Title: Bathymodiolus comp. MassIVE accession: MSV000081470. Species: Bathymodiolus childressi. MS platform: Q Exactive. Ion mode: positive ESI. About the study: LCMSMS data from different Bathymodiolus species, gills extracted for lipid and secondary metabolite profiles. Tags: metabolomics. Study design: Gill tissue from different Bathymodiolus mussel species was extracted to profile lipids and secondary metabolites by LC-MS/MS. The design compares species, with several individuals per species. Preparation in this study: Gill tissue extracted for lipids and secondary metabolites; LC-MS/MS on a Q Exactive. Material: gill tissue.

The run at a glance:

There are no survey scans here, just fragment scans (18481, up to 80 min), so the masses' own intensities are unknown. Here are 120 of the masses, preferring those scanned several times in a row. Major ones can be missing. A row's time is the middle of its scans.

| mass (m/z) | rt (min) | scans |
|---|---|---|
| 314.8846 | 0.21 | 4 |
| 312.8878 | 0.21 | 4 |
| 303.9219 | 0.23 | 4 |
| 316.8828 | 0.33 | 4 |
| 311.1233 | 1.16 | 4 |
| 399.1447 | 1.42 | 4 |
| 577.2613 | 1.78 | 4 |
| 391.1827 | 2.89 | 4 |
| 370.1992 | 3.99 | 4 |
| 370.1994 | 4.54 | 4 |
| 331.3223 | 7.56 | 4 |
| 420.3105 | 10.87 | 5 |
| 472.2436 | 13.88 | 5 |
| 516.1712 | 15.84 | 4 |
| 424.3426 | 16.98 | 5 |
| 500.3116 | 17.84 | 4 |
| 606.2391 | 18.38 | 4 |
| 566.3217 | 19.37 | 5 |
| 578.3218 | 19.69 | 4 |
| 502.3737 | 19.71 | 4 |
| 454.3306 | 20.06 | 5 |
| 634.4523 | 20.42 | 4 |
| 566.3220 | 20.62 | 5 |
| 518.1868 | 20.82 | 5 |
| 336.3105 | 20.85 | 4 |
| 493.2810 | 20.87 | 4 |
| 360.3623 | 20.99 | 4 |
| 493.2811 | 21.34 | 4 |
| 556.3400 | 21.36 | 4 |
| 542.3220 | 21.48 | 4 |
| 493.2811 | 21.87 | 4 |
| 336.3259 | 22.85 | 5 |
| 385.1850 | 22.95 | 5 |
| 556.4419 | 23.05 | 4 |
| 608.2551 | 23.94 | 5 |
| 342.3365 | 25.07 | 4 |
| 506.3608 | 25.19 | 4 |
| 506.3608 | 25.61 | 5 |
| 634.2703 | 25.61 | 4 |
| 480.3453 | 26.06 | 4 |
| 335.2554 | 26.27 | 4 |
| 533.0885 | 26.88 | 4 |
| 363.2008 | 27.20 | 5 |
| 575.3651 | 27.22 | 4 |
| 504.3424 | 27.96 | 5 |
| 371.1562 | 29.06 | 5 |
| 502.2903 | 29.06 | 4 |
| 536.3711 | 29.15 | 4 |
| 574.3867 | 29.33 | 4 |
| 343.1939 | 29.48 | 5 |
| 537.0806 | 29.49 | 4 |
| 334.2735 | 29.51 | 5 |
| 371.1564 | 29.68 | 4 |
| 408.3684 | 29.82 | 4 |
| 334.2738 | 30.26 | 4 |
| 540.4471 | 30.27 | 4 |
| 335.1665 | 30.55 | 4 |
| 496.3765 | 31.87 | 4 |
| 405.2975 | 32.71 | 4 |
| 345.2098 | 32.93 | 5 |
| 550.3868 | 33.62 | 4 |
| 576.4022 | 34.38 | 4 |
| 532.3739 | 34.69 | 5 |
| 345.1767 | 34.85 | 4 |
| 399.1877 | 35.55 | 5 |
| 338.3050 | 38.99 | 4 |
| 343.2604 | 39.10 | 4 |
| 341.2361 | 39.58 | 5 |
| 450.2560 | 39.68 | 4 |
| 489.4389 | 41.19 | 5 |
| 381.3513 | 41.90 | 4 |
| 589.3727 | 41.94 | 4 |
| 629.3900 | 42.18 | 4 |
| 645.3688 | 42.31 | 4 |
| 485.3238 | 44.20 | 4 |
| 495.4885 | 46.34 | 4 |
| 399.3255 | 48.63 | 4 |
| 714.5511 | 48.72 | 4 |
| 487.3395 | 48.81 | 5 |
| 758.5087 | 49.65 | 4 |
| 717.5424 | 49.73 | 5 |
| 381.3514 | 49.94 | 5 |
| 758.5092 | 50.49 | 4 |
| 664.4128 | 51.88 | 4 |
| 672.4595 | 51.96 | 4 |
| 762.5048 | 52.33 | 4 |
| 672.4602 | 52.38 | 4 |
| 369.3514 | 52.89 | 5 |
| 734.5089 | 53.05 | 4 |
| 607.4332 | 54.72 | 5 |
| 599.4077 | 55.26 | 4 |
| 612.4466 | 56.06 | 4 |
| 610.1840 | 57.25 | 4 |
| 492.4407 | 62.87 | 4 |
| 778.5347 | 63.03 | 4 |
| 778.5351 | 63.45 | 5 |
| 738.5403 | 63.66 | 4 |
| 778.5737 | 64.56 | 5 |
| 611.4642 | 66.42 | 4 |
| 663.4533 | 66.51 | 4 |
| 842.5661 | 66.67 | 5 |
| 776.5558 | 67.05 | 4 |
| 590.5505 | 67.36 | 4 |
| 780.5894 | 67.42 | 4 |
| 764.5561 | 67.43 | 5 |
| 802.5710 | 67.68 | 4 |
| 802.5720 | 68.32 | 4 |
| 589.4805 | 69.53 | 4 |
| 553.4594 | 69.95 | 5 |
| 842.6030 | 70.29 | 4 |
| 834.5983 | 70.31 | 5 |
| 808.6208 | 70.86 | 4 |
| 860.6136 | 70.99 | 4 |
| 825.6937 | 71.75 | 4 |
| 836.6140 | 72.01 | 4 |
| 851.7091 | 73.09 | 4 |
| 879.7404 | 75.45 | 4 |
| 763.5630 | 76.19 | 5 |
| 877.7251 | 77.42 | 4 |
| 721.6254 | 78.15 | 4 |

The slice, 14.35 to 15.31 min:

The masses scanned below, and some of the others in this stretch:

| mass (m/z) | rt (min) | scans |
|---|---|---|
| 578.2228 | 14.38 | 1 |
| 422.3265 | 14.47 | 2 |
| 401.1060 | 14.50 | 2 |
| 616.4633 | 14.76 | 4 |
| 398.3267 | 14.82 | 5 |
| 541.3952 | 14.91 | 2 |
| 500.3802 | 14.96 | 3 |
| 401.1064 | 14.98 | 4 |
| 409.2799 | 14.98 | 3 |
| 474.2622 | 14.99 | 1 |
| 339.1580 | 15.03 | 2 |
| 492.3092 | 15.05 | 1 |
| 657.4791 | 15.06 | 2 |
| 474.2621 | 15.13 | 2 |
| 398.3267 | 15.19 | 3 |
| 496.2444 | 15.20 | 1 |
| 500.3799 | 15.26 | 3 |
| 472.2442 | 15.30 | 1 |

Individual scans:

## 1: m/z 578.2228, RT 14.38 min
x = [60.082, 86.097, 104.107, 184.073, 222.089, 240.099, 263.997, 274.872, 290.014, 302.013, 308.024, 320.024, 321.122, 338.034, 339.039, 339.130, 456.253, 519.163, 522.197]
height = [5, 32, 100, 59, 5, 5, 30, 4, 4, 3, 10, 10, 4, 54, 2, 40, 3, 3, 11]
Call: Fragments with one fitting formula: 104.107 C5H14NO+, 86.097 C5H12N+. Often a marker: 104.107 (choline); isomers are possible. Formula: undetermined. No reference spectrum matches.

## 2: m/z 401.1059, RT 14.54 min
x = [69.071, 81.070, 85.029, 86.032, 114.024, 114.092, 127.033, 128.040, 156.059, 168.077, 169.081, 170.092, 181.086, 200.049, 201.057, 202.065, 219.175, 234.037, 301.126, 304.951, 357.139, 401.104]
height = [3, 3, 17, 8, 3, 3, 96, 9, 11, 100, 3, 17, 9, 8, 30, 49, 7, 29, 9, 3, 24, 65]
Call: Tentative composition C14H21N6O4S2+.
Chance of each structure for C14H20N6O4S2 [M+H]+: ovothiol A disulfide, Cn1cnc(SSc2ncn(C)c2CC(N)C(=O)O)c1CC(N)C(=O)O (0.45); other (0.55)
Peak assignments: 401.104 = C14H21N6O4S2+ precursor; 234.037 = C7H12N3O2S2+; 202.065 = C7H12N3O2S+; 200.049 = C7H10N3O2S+; 181.086 = C10H13O3+; 170.092 = C7H12N3O2+; 168.077 = C7H10N3O2+; 156.059 = C6H10N3S+; 127.033 = C5H7N2S+; 85.029 = C4H5O2+

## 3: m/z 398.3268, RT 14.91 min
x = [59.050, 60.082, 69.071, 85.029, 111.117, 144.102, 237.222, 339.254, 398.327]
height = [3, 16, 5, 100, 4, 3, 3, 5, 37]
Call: Lipid: CAR 16:1 (C23H43NO4, [M+H]+). Double-bond position and branching are not determined.
Peak assignments: 398.327 = C23H44NO4+ precursor; 339.254 = C20H35O4+; 85.029 = C4H5O2+; 69.071 = C5H9+; 60.082 = C3H10N+

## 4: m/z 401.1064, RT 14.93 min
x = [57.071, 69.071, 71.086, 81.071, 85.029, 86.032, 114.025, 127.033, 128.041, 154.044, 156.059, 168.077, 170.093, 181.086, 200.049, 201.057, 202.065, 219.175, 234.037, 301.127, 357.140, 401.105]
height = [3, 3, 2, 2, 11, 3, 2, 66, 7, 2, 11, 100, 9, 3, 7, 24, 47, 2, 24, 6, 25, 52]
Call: Likely formula C14H20N6O4S2 ([M+H]+, ion C14H21N6O4S2+). Class: Carboxylic acids and derivatives.
Chance of each structure for C14H20N6O4S2 [M+H]+: ovothiol A disulfide, Cn1cnc(SSc2ncn(C)c2CC(N)C(=O)O)c1CC(N)C(=O)O (0.44); Cn1cnc(CC(N)C(=O)O)c1SSc1c(CC(N)C(=O)O)ncn1C (0.14); other (0.42)
Peak assignments: 401.105 = C14H21N6O4S2+ precursor; 301.127 = C11H21N6S2+; 234.037 = C7H12N3O2S2+; 202.065 = C7H12N3O2S+; 200.049 = C7H10N3O2S+; 170.093 = C7H12N3O2+; 168.077 = C7H10N3O2+; 156.059 = C6H10N3S+; 127.033 = C5H7N2S+; 85.029 = C4H5O2+

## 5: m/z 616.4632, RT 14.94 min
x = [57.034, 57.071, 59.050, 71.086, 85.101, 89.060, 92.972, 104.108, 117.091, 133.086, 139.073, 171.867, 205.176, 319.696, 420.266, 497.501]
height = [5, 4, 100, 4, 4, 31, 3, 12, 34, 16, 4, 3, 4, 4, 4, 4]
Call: PPG (10), CC(O)COC(C)COC(C)COC(C)COC(C)COC(C)COC(C)COC(C)COC(C)COC(C)CO or a close isomer (C30H62O11, [M+NH4]+). Class: Organooxygen compounds.
Chance of each structure for C30H62O11 [M+NH4]+: PPG (10), CC(O)COC(C)COC(C)COC(C)COC(C)COC(C)COC(C)COC(C)COC(C)COC(C)CO (0.34); other (0.66)
Peak assignments: 133.086 = C6H13O3+; 117.091 = C6H13O2+; 89.060 = C4H9O2+; 59.050 = C3H7O+; 57.071 = C4H9+; 57.034 = C3H5O+

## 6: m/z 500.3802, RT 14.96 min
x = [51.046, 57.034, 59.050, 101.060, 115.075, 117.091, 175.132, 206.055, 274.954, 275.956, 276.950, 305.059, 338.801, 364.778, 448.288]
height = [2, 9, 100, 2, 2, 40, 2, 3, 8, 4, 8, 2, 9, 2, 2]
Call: PPG (8), CC(O)COC(C)COC(C)COC(C)COC(C)COC(C)COC(C)COC(C)CO or a close isomer (C24H50O9, [M+NH4]+). Class: Organooxygen compounds.
Chance of each structure for C24H50O9 [M+NH4]+: PPG (8), CC(O)COC(C)COC(C)COC(C)COC(C)COC(C)COC(C)COC(C)CO (0.40); CC(O)COC(C)COC(C)COC(C)COCC(C)OCC(C)OCC(C)OCC(C)O (0.10); other (0.50)
Peak assignments: 117.091 = C6H13O2+; 59.050 = C3H7O+; 57.034 = C3H5O+

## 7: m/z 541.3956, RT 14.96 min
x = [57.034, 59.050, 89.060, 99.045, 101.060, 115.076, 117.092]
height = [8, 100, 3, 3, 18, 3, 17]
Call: Putatively PPG (9) (C27H56O10, [M+H]+): C(OC(C)COC(C)COC(C)COC(C)COC(C)COC(C)COC(C)COC(C)CO)C(C)O No standard was run, so an isomer is possible. Class: Organic oxygen compounds > Organooxygen compounds.
Peak assignments: 117.092 = C6H13O2+; 115.076 = C6H11O2+; 59.050 = C3H7O+; 57.034 = C3H5O+

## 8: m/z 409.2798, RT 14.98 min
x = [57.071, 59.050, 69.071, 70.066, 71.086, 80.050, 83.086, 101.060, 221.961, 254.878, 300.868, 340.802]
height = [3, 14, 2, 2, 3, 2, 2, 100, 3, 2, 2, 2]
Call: The ion is C20H41O8+.
Chance of each structure for C20H40O8 [M+H]+: CC(=O)OCC(C)OCC(C)OCC(C)OCC(C)OCC(C)OCC(C)O (in silico) (0.11); CC(=O)OC(C)COC(C)COC(C)COC(C)COC(C)COC(C)CO (in silico) (0.08); other (0.81)
Peak assignments: 101.060 = C5H9O2+; 59.050 = C3H7O+

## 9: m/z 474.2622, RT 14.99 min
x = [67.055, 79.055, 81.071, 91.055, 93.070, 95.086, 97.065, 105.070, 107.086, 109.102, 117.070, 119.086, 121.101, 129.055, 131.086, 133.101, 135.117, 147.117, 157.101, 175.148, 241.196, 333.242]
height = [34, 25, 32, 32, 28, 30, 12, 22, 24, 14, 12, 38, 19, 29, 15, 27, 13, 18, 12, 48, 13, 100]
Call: Fragments are those of a lysophosphatidylethanolamine. Mass fits LPE 18:4, C23H40NO7P, as [M+H]+.
Peak assignments: 333.242 = C21H33O3+; 241.196 = C18H25+; 175.148 = C13H19+; 157.101 = C12H13+; 147.117 = C11H15+; 135.117 = C10H15+; 133.101 = C10H13+; 131.086 = C10H11+; 129.055 = C6H9O3+; 121.101 = C9H13+; 119.086 = C9H11+; 117.070 = C9H9+; 109.102 = C8H13+; 107.086 = C8H11+; 105.070 = C8H9+; 97.065 = C6H9O+; 95.086 = C7H11+; 93.070 = C7H9+; 91.055 = C7H7+; 81.071 = C6H9+; 79.055 = C6H7+; 67.055 = C5H7+

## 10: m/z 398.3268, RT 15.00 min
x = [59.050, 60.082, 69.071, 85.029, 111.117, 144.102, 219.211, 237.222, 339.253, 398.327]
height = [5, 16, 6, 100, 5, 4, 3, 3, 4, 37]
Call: CAR 16:1, C23H43NO4, [M+H]+; acylcarnitine by its class-specific fragments. Double-bond position and branching are not determined.
Peak assignments: 398.327 = C23H44NO4+ precursor; 339.253 = C20H35O4+; 111.117 = C8H15+; 85.029 = C4H5O2+; 69.071 = C5H9+; 60.082 = C3H10N+; 59.050 = C3H7O+

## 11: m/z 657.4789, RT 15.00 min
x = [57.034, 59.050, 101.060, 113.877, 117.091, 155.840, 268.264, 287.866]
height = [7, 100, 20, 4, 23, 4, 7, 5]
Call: [M+H]+ of C33H68O12: PPG (11), CC(O)COC(C)COC(C)COC(C)COC(C)COC(C)COC(C)COC(C)COC(C)COC(C)COC(C)CO. Class: Organooxygen compounds.
Chance of each structure for C33H68O12 [M+H]+: PPG (11), CC(O)COC(C)COC(C)COC(C)COC(C)COC(C)COC(C)COC(C)COC(C)COC(C)COC(C)CO (0.91); other (0.09)
Peak assignments: 117.091 = C6H13O2+; 101.060 = C5H9O2+; 59.050 = C3H7O+; 57.034 = C3H5O+

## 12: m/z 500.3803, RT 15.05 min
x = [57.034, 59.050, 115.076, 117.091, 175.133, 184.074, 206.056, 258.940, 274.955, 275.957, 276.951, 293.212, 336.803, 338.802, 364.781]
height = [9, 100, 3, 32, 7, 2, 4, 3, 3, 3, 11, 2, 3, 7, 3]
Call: PPG (8), CC(O)COC(C)COC(C)COC(C)COC(C)COC(C)COC(C)COC(C)CO or a close isomer (C24H50O9, [M+NH4]+). Class: Organooxygen compounds.
Chance of each structure for C24H50O9 [M+NH4]+: PPG (8), CC(O)COC(C)COC(C)COC(C)COC(C)COC(C)COC(C)COC(C)CO (0.40); CC(O)COC(C)COC(C)COC(C)COCC(C)OCC(C)OCC(C)OCC(C)O (0.10); other (0.50)
Peak assignments: 175.133 = C9H19O3+; 117.091 = C6H13O2+; 59.050 = C3H7O+; 57.034 = C3H5O+

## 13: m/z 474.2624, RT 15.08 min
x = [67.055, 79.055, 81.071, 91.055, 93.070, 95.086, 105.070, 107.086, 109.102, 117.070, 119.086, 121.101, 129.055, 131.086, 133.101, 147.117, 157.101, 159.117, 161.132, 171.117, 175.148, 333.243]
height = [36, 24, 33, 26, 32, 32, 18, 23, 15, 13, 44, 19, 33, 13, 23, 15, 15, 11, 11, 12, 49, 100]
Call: Level 3: LPE 18:4 | C23H40NO7P | [M+H]+. The chain is known only by its carbons and double bonds.
Peak assignments: 333.243 = C21H33O3+; 175.148 = C13H19+; 171.117 = C13H15+; 161.132 = C12H17+; 159.117 = C12H15+; 157.101 = C12H13+; 147.117 = C11H15+; 133.101 = C10H13+; 131.086 = C10H11+; 129.055 = C6H9O3+; 121.101 = C9H13+; 119.086 = C9H11+; 117.070 = C9H9+; 109.102 = C8H13+; 107.086 = C8H11+; 105.070 = C8H9+; 95.086 = C7H11+; 93.070 = C7H9+; 91.055 = C7H7+; 81.071 = C6H9+; 79.055 = C6H7+; 67.055 = C5H7+

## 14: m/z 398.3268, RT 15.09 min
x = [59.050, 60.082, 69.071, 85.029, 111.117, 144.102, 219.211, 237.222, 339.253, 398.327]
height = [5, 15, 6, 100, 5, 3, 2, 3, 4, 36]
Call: Level 3: CAR 16:1 | C23H43NO4 | [M+H]+. The chain is known only by its carbons and double bonds.
Peak assignments: 398.327 = C23H44NO4+ precursor; 111.117 = C8H15+; 85.029 = C4H5O2+; 69.071 = C5H9+; 60.082 = C3H10N+; 59.050 = C3H7O+

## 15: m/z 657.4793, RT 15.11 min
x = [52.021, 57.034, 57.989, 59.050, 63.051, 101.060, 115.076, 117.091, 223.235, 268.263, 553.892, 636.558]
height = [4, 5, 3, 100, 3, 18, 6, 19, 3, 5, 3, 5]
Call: [M+H]+ of C33H68O12: PPG (11), CC(O)COC(C)COC(C)COC(C)COC(C)COC(C)COC(C)COC(C)COC(C)COC(C)COC(C)CO. Class: Organooxygen compounds.
Chance of each structure for C33H68O12 [M+H]+: PPG (11), CC(O)COC(C)COC(C)COC(C)COC(C)COC(C)COC(C)COC(C)COC(C)COC(C)COC(C)CO (0.90); other (0.10)
Peak assignments: 117.091 = C6H13O2+; 115.076 = C6H11O2+; 101.060 = C5H9O2+; 59.050 = C3H7O+; 57.034 = C3H5O+

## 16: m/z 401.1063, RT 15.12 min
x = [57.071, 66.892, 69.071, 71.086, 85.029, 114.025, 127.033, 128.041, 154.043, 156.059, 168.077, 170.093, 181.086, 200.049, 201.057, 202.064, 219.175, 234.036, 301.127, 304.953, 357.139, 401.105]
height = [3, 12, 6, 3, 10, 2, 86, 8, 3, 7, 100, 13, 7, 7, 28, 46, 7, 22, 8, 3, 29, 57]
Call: Likely formula C14H20N6O4S2 ([M+H]+, ion C14H21N6O4S2+). Class: Carboxylic acids and derivatives.
Chance of each structure for C14H20N6O4S2 [M+H]+: ovothiol A disulfide, Cn1cnc(SSc2ncn(C)c2CC(N)C(=O)O)c1CC(N)C(=O)O (0.44); Cn1cnc(CC(N)C(=O)O)c1SSc1c(CC(N)C(=O)O)ncn1C (0.14); other (0.42)
Peak assignments: 401.105 = C14H21N6O4S2+ precursor; 301.127 = C11H21N6S2+; 202.064 = C7H12N3O2S+; 200.049 = C7H10N3O2S+; 181.086 = C10H13O3+; 170.093 = C7H12N3O2+; 168.077 = C7H10N3O2+; 156.059 = C6H10N3S+; 127.033 = C5H7N2S+; 85.029 = C4H5O2+; 69.071 = C5H9+

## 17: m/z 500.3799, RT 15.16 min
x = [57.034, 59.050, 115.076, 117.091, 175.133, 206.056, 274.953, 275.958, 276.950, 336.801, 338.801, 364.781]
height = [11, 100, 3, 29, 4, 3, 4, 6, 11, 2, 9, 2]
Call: PPG (8), CC(O)COC(C)COC(C)COC(C)COC(C)COC(C)COC(C)COC(C)CO or a close isomer (C24H50O9, [M+NH4]+). Class: Organooxygen compounds.
Chance of each structure for C24H50O9 [M+NH4]+: PPG (8), CC(O)COC(C)COC(C)COC(C)COC(C)COC(C)COC(C)COC(C)CO (0.40); CC(O)COC(C)COC(C)COC(C)COCC(C)OCC(C)OCC(C)OCC(C)O (0.10); other (0.50)
Peak assignments: 117.091 = C6H13O2+; 59.050 = C3H7O+; 57.034 = C3H5O+

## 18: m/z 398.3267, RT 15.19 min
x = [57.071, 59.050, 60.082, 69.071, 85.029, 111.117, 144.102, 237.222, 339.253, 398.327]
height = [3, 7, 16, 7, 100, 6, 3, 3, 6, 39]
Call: [M+H]+ of CAR 16:1, C23H43NO4 (rule-based lipid annotation). The chain is known only by its carbons and double bonds.
Peak assignments: 398.327 = C23H44NO4+ precursor; 111.117 = C8H15+; 85.029 = C4H5O2+; 69.071 = C5H9+; 60.082 = C3H10N+; 59.050 = C3H7O+

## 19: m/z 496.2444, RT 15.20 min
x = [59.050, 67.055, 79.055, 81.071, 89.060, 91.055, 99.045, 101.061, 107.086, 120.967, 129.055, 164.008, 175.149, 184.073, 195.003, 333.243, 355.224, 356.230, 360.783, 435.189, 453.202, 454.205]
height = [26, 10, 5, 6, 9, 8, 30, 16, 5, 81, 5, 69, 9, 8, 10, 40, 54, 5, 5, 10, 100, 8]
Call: The ion is C23H40NNaO7P+. Class: Glycerophospholipids.
Peak assignments: 453.202 = C21H35NaO7P+; 333.243 = C21H33O3+; 195.003 = C3H9NaO6P+; 175.149 = C13H19+; 164.008 = C2H8NNaO4P+; 129.055 = C6H9O3+; 107.086 = C8H11+; 101.061 = C5H9O2+; 99.045 = C5H7O2+; 91.055 = C7H7+; 89.060 = C4H9O2+; 81.071 = C6H9+; 79.055 = C6H7+; 67.055 = C5H7+; 59.050 = C3H7O+

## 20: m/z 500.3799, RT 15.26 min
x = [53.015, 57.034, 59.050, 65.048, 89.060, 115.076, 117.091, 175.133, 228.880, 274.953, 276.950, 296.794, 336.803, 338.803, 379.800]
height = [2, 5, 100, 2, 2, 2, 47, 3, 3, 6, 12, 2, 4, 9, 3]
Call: PPG (8), CC(O)COC(C)COC(C)COC(C)COC(C)COC(C)COC(C)COC(C)CO or a close isomer (C24H50O9, [M+NH4]+). Class: Organooxygen compounds.
Chance of each structure for C24H50O9 [M+NH4]+: PPG (8), CC(O)COC(C)COC(C)COC(C)COC(C)COC(C)COC(C)COC(C)CO (0.40); CC(O)COC(C)COC(C)COC(C)COCC(C)OCC(C)OCC(C)OCC(C)O (0.10); other (0.50)
Peak assignments: 117.091 = C6H13O2+; 59.050 = C3H7O+; 57.034 = C3H5O+

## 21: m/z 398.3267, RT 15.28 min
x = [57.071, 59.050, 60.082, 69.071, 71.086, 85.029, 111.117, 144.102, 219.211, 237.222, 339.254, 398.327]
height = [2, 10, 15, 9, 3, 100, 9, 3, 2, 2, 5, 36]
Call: CAR 16:1, C23H43NO4, [M+H]+; acylcarnitine by its class-specific fragments.
Peak assignments: 398.327 = C23H44NO4+ precursor; 339.254 = C20H35O4+; 111.117 = C8H15+; 85.029 = C4H5O2+; 69.071 = C5H9+; 60.082 = C3H10N+; 59.050 = C3H7O+

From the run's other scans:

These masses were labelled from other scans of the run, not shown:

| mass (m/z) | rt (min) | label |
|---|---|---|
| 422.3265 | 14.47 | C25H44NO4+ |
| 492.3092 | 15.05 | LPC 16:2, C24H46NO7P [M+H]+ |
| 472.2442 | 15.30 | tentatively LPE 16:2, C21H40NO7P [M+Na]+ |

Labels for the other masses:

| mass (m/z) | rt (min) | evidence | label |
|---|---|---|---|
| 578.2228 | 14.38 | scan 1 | unassigned |
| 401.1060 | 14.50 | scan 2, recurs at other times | tentatively C14H21N6O4S2+ (perhaps background, or a peak's tail) |
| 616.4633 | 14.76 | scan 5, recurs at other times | PPG (10) or an isomer, C30H62O11 [M+NH4]+, usually a lab contaminant (perhaps background, or a peak's tail) |
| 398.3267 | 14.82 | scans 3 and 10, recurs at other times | CAR 16:1, C23H43NO4 [M+H]+ (perhaps background, or a peak's tail) |
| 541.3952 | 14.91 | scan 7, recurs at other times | putatively PPG (9), C27H56O10 [M+H]+, usually a lab contaminant (perhaps background, or a peak's tail) |
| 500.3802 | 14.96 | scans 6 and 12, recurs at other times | PPG (8) or an isomer, C24H50O9 [M+NH4]+, usually a lab contaminant (perhaps background, or a peak's tail) |
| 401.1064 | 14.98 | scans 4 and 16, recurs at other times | probably C14H20N6O4S2 [M+H]+ (perhaps background, or a peak's tail) |
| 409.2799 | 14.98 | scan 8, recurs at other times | C20H41O8+ (perhaps background, or a peak's tail) |
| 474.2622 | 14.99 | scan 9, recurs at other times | LPE 18:4, C23H40NO7P [M+H]+ (perhaps background, or a peak's tail) |
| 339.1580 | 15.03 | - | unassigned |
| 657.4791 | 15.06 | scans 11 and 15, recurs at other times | PPG (11), C33H68O12 [M+H]+, usually a lab contaminant (perhaps background, or a peak's tail) |
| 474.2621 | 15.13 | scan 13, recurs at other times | LPE 18:4, C23H40NO7P [M+H]+ (perhaps background, or a peak's tail) |
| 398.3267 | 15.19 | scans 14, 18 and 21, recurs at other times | CAR 16:1, C23H43NO4 [M+H]+ (perhaps background, or a peak's tail) |
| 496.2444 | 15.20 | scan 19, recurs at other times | C23H40NNaO7P+ (perhaps background, or a peak's tail) |
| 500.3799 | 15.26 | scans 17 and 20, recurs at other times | PPG (8) or an isomer, C24H50O9 [M+NH4]+, usually a lab contaminant (perhaps background, or a peak's tail) |